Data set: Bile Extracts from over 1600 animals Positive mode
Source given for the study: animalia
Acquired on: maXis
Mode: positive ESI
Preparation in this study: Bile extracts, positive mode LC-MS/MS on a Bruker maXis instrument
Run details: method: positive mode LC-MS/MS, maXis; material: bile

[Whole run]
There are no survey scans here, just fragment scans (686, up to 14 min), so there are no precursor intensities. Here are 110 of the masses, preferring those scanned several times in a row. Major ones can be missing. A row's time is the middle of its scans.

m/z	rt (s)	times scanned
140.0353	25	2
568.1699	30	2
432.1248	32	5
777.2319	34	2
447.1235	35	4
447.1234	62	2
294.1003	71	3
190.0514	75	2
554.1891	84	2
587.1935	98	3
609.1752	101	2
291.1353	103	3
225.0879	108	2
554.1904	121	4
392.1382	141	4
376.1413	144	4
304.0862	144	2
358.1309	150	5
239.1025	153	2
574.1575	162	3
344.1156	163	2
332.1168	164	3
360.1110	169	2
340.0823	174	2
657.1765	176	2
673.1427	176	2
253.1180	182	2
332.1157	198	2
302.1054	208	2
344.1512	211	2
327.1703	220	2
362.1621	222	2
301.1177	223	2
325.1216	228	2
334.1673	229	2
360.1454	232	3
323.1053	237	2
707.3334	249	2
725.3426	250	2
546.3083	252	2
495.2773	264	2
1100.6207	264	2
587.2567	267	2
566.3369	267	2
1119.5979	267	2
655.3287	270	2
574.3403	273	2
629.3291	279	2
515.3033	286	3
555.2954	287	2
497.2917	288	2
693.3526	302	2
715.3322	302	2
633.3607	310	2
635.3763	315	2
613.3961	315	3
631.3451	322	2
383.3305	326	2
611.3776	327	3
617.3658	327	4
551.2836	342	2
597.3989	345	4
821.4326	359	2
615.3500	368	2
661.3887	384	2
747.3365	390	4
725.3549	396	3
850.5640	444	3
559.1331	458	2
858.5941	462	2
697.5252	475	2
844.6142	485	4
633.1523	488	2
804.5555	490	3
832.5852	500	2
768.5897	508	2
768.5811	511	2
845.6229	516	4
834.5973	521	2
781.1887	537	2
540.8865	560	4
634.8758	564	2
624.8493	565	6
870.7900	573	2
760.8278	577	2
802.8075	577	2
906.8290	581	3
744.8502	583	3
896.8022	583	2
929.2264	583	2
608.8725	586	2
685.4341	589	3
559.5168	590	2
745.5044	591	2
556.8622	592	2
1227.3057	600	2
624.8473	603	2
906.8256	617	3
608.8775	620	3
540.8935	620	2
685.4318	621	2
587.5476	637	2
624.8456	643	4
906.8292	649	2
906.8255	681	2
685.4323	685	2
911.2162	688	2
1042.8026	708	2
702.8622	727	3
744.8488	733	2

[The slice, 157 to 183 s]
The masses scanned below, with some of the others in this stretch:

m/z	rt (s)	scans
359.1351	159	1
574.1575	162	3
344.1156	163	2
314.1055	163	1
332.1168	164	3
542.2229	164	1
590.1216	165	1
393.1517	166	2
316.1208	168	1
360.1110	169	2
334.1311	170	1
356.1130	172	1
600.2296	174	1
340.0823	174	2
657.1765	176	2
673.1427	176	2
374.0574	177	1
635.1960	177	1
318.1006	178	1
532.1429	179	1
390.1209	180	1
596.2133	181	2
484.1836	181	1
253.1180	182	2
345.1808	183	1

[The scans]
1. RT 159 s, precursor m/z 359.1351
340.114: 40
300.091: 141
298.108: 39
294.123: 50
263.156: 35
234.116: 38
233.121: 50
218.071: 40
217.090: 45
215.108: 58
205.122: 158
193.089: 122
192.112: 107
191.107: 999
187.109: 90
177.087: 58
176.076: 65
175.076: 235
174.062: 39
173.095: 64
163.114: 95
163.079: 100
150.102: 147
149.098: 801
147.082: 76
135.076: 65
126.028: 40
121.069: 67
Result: Best ion formula, uncertain: C16H23O9+. A better scan would help confirm this.
Chance of each structure for C16H22O9 [M+H]+:
sweroside, C=CC1C(OC2OC(CO)C(O)C(O)C2O)OC=C2C(=O)OCCC21 (0.18)
not listed (0.82)
Fragment ions:
m/z 173.095 C12H13O+
m/z 175.076 C11H11O2+
m/z 191.107 C12H15O2+
m/z 205.122 C13H17O2+
m/z 215.108 C14H15O2+

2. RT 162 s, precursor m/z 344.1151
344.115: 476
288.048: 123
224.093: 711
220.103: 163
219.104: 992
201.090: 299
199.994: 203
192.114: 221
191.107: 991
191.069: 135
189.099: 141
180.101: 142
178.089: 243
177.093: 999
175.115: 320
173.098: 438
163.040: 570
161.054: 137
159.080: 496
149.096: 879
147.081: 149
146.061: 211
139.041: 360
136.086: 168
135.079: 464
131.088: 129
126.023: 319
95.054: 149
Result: Best ion formula, uncertain: C15H22NO6S+.
Fragment ions:
m/z 126.023 C2H8NO3S+
m/z 131.088 C7H15S+
m/z 135.079 C9H11O+
m/z 139.041 C4H11O3S+
m/z 146.061 C9H8NO+
m/z 147.081 C10H11O+
m/z 149.096 C10H13O+
m/z 159.080 C11H11O+
m/z 163.040 C9H7O3+
m/z 173.098 C9H17OS+
m/z 175.115 C9H19OS+
m/z 177.093 C8H17O2S+
m/z 178.089 C7H16NO2S+
m/z 180.101 C10H14NO2+
m/z 191.069 C11H11O3+
m/z 191.107 C12H15O2+
m/z 201.090 C13H13O2+
m/z 219.104 C10H19O3S+
m/z 344.115 precursor

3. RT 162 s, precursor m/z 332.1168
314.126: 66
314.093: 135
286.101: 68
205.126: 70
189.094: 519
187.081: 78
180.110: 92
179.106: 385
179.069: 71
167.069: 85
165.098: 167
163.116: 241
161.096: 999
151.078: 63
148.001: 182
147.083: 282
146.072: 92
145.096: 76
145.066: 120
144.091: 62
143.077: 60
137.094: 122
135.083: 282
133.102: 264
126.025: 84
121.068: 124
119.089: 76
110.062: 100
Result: Best ion formula, uncertain: C14H22NO6S+.
Fragment ions:
m/z 119.089 C6H15S+
m/z 121.068 C5H13OS+
m/z 133.102 C10H13+
m/z 135.083 C6H15OS+
m/z 145.066 C10H9O+
m/z 147.083 C7H15OS+
m/z 151.078 C6H15O2S+
m/z 161.096 C11H13O+
m/z 163.116 C8H19OS+
m/z 167.069 C9H11O3+
m/z 179.069 C10H11O3+
m/z 179.106 C11H15O2+
m/z 189.094 C9H17O2S+

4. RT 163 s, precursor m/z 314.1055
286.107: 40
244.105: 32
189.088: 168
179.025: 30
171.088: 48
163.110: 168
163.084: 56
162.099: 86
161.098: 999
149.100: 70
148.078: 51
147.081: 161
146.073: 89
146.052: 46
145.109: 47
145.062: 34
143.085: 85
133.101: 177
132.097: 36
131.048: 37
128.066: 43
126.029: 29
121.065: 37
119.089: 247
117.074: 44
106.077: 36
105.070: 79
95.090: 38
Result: Best ion formula, uncertain: C14H20NO5S+. This ion alone may not settle the call.
Fragment ions:
m/z 105.070 C8H9+
m/z 117.074 C6H13S+
m/z 119.089 C6H15S+
m/z 133.101 C10H13+
m/z 143.085 C11H11+
m/z 147.081 C10H11O+
m/z 148.078 C6H14NOS+
m/z 161.098 C8H17OS+
m/z 163.110 C11H15O+

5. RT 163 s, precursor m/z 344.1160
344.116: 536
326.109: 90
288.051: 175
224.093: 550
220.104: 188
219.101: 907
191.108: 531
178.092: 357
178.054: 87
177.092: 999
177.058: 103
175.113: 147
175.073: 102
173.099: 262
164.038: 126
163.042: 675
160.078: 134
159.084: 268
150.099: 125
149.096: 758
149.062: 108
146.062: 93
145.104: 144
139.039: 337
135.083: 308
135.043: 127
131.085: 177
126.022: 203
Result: Best ion formula, uncertain: C15H22NO6S+.
Fragment ions:
m/z 126.022 C2H8NO3S+
m/z 131.085 C10H11+
m/z 135.043 C8H7O2+
m/z 135.083 C6H15OS+
m/z 139.039 C7H7O3+
m/z 145.104 C8H17S+
m/z 146.062 C6H12NOS+
m/z 149.062 C6H13O2S+
m/z 149.096 C10H13O+
m/z 159.084 C8H15OS+
m/z 160.078 C7H14NOS+
m/z 163.042 C6H11O3S+
m/z 164.038 C5H10NO3S+
m/z 173.099 C9H17OS+
m/z 175.113 C9H19OS+
m/z 177.058 C7H13O3S+
m/z 177.092 C11H13O2+
m/z 178.054 C6H12NO3S+
m/z 191.108 C12H15O2+
m/z 219.101 C13H15O3+
m/z 288.051 C11H14NO6S+ (loss of C4H8)
m/z 344.116 precursor

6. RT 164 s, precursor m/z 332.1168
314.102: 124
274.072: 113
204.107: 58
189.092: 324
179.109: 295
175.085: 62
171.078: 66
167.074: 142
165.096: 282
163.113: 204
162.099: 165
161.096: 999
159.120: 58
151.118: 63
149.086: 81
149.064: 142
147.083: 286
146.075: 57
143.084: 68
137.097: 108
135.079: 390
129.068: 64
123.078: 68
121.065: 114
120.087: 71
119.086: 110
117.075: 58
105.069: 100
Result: Likely formula C14H21NO6S ([M+H]+, ion C14H22NO6S+).
Fragment ions:
m/z 105.069 C8H9+
m/z 119.086 C9H11+
m/z 121.065 C8H9O+
m/z 129.068 C10H9+
m/z 135.079 C9H11O+
m/z 137.097 C9H13O+
m/z 143.084 C11H11+
m/z 147.083 C7H15OS+
m/z 149.064 C6H13O2S+
m/z 159.120 C9H19S+
m/z 161.096 C11H13O+
m/z 163.113 C11H15O+
m/z 167.074 C6H15O3S+
m/z 179.109 C8H19O2S+
m/z 189.092 C12H13O2+
m/z 204.107 C9H18NO2S+
m/z 274.072 C11H16NO5S+ (loss of C3H6O)
m/z 314.102 C14H20NO5S+ (loss of H2O)

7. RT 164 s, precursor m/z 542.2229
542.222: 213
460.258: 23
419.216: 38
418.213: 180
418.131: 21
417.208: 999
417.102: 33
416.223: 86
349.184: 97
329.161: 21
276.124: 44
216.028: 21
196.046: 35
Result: Unknown.

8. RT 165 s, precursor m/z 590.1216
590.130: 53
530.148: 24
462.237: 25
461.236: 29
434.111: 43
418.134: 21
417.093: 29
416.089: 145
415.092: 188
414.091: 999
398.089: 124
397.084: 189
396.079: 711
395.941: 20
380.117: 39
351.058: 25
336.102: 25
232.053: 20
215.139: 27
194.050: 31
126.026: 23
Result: Tentative formulas, best first: C29H24N3O9S+, score 0.17. Precursor loses C6H8O6 to 414.091.

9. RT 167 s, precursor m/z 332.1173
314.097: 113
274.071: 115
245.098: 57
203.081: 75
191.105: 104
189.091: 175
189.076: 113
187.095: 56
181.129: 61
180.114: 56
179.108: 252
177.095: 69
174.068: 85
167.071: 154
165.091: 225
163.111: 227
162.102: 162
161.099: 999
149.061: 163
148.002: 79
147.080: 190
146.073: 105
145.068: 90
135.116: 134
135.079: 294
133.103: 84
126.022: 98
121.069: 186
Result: Best ion formula, uncertain: C14H22NO6S+. A better scan would help confirm this.
Fragment ions:
m/z 121.069 C5H13OS+
m/z 126.022 C2H8NO3S+
m/z 133.103 C7H17S+
m/z 135.079 C9H11O+
m/z 135.116 C10H15+
m/z 145.068 C7H13OS+
m/z 147.080 C10H11O+
m/z 161.099 C8H17OS+
m/z 163.111 C11H15O+
m/z 165.091 C10H13O2+
m/z 167.071 C9H11O3+
m/z 177.095 C8H17O2S+
m/z 179.108 C11H15O2+
m/z 187.095 C9H15O4+
m/z 189.076 C8H13O5+
m/z 189.091 C12H13O2+
m/z 191.105 C12H15O2+

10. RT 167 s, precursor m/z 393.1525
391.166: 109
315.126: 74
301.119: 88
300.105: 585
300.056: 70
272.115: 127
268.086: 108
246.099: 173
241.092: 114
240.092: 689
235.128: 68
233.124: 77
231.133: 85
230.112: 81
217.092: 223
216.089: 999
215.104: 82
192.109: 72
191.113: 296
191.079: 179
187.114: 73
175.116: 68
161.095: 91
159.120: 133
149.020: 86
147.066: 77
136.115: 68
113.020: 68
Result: Tentatively COC(=O)NC(C(=O)OC)C(O)Cc1c(C)nc2n(C)c3nc[nH]c3c(=O)n12 (C16H20N6O6, [M+H]+). A better scan would help confirm this.
Chance of each structure for C16H20N6O6 [M+H]+:
COC(=O)NC(C(=O)OC)C(O)Cc1c(C)nc2n(C)c3nc[nH]c3c(=O)n12 (0.61)
not listed (0.39)
Fragment ions:
m/z 161.095 C11H13O+
m/z 191.113 C6H15N4O3+
m/z 192.109 C5H14N5O3+
m/z 216.089 C10H10N5O+
m/z 230.112 C9H16N3O4+
m/z 233.124 C8H17N4O4+
m/z 240.092 C5H14N5O6+
m/z 241.092 C9H13N4O4+
m/z 272.115 C13H14N5O2+
m/z 315.126 C12H19N4O6+ (loss of C4H2N2)

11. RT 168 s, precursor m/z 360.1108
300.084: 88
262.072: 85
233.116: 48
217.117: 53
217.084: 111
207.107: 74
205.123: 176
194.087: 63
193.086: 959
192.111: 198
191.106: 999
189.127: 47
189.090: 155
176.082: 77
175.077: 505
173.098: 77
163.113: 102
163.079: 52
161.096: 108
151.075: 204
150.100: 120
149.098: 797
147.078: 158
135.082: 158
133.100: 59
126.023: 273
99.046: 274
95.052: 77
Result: Tentative formulas, best first: C18H19ClN3O3+, score 0.24.

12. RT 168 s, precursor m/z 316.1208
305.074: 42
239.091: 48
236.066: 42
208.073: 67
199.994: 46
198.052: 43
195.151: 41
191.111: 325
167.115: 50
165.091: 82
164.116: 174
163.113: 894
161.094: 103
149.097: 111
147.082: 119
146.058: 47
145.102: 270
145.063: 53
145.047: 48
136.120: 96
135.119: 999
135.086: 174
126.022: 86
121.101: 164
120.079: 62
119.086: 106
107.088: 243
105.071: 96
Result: Best ion formula, uncertain: C14H22NO5S+. This ion alone may not settle the call.
Fragment ions:
m/z 105.071 C8H9+
m/z 119.086 C9H11+
m/z 120.079 C8H10N+
m/z 121.101 C9H13+
m/z 126.022 C2H8NO3S+
m/z 145.063 C10H9O+
m/z 145.102 C11H13+
m/z 149.097 C10H13O+
m/z 163.113 C11H15O+
m/z 165.091 C10H13O2+
m/z 191.111 C9H19O2S+
m/z 239.091 C12H15O5+ (loss of C2H7NS)

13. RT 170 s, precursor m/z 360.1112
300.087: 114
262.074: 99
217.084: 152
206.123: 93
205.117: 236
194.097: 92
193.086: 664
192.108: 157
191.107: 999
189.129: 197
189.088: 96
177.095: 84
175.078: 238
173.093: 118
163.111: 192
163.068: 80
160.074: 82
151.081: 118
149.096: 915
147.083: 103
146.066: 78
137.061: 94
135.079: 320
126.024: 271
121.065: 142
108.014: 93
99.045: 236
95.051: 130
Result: Small ions: 95.051 C6H7O+.

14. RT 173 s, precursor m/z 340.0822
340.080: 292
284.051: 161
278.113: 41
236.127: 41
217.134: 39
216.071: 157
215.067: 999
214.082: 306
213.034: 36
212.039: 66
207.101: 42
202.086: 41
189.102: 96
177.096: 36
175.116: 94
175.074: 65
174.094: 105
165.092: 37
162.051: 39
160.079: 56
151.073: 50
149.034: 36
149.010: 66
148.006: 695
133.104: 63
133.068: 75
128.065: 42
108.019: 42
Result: Best ion formula, uncertain: C13H19NNaO6S+. This ion alone may not settle the call.
Fragment ions:
m/z 133.068 C6H13OS+
m/z 133.104 C7H17S+
m/z 148.006 C4H6NO3S+
m/z 151.073 C7H12NaO2+
m/z 160.079 C7H14NOS+
m/z 174.094 C8H16NOS+
m/z 207.101 C12H15O3+
m/z 212.039 C9H10NO3S+
m/z 214.082 C11H13NNaO2+
m/z 215.067 C11H12NaO3+
m/z 340.080 precursor

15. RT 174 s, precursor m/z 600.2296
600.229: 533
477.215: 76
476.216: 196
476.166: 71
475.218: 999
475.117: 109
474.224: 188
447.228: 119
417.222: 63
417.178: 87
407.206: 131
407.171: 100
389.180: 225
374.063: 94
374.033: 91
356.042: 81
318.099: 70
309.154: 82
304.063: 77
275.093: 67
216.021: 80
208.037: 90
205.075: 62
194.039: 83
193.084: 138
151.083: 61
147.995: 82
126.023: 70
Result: Best ion formula, uncertain: C26H43NNaO9S2+. This ion alone may not settle the call.
Fragment ions:
m/z 126.023 C2H8NO3S+
m/z 417.178 C20H33O5S2+
m/z 476.216 C22H38NO6S2+
m/z 600.229 precursor

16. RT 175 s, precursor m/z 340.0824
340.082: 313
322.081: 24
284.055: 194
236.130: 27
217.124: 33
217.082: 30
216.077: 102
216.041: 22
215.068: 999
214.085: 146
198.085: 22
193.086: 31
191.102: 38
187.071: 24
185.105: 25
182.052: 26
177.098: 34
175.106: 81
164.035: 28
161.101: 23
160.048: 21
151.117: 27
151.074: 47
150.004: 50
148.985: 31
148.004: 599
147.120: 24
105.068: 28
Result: Best ion formula, uncertain: C13H19NNaO6S+. This ion alone may not settle the call.
Fragment ions:
m/z 148.004 C2H7NNaO3S+
m/z 150.004 C3H4NO6+
m/z 214.085 C11H13NNaO2+
m/z 215.068 C11H12NaO3+
m/z 284.055 C10H15NNaO5S+ (loss of C3H4O)
m/z 340.082 precursor

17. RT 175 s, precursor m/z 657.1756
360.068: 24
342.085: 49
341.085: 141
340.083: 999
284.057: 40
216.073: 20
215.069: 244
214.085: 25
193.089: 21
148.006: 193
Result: Likely formula C13H19NO6S ([2M+Na]+, ion C26H38N2NaO12S2+). This ion alone may not settle the call.
Fragment ions:
m/z 148.006 C4H6NO3S+

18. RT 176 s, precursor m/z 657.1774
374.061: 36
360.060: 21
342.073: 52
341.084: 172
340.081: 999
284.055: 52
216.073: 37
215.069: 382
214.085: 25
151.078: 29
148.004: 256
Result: Best ion formula, uncertain: C26H38N2NaO12S2+. This ion alone may not settle the call.
Fragment ions:
m/z 148.004 C2H7NNaO3S+

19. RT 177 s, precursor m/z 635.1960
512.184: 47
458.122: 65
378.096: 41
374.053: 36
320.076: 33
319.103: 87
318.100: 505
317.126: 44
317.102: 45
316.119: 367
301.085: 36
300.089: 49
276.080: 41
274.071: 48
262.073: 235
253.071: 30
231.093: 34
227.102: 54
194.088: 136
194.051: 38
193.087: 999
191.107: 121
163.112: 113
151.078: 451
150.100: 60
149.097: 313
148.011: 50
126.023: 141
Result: Appears at about the same time as scan 17, and the two masses fit one molecule, C13H19NO6S, as [2M+Na]+ there and [2M+H]+ here. That would make the ion C26H39N2O12S2+.
Fragment ions:
m/z 149.097 C10H13O+
m/z 151.078 C6H15O2S+
m/z 163.112 C11H15O+
m/z 191.107 C12H15O2+
m/z 227.102 C10H15N2O4+

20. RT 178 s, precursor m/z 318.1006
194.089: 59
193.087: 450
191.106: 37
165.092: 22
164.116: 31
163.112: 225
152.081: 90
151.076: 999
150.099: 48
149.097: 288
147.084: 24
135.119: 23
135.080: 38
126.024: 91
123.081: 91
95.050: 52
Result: Elutes with scan 17, and together they fit one molecule, C13H19NO6S, as [2M+Na]+ there and [M+H]+ here. That would make the ion C13H20NO6S+.
Fragment ions:
m/z 95.050 C6H7O+
m/z 123.081 C8H11O+
m/z 149.097 C10H13O+
m/z 151.076 C9H11O2+
m/z 163.112 C11H15O+
m/z 193.087 C11H13O3+

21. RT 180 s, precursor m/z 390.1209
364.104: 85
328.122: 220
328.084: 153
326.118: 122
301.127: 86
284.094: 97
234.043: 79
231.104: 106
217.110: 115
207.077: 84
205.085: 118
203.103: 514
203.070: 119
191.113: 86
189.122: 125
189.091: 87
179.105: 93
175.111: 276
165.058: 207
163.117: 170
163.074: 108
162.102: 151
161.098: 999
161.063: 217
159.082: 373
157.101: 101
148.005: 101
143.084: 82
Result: Small ions: 157.101 C12H13+.

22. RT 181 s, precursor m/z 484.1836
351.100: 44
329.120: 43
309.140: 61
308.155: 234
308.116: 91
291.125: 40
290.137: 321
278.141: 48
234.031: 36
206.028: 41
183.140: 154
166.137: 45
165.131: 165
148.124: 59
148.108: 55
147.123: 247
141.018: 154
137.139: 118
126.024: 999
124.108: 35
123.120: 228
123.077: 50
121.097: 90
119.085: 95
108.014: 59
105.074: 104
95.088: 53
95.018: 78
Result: Precursor loses C6H8O6 to 308.155. Small ions: 147.123 C5H15N4O+.

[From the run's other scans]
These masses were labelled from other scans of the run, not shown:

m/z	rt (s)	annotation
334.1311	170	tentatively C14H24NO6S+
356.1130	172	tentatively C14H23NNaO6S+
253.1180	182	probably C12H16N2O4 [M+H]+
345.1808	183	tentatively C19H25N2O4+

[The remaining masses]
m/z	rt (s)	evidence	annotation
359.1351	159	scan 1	tentatively C16H23O9+
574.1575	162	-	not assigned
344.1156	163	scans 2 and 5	tentatively C15H22NO6S+
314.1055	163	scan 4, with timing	probably [M+H-H2O]+ of the molecule that gives 332.1168 (C14H21NO6S)
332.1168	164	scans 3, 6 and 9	probably C14H21NO6S [M+H]+
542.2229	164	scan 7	not assigned
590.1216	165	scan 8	not assigned
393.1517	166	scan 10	tentatively COC(=O)NC(C(=O)OC)C(O)Cc1c(C)nc2n(C)c3nc[nH]c3c(=O)n12, C16H20N6O6 [M+H]+
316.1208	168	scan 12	tentatively C14H22NO5S+
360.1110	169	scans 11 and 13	not assigned
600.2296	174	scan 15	tentatively C26H43NNaO9S2+
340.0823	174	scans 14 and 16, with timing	probably [M+Na]+ of the molecule that gives 657.1765 (C13H19NO6S)
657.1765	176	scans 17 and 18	probably C13H19NO6S [2M+Na]+
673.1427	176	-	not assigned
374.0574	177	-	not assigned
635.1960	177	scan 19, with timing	probably [2M+H]+ of the molecule that gives 657.1765 (C13H19NO6S)
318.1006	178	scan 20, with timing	probably [M+H]+ of the molecule that gives 657.1765 (C13H19NO6S)
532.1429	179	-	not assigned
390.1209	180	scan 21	not assigned
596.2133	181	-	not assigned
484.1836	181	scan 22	not assigned

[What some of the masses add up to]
- At 164 s, 2 masses probably come from one molecule, C14H21NO6S: 332.1168 [M+H]+ and 314.1055 [M+H-H2O]+.
- At 176 s, 4 masses probably come from one molecule, C13H19NO6S: 657.1765 [2M+Na]+, 318.1006 [M+H]+, 340.0823 [M+Na]+ and 635.1960 [2M+H]+.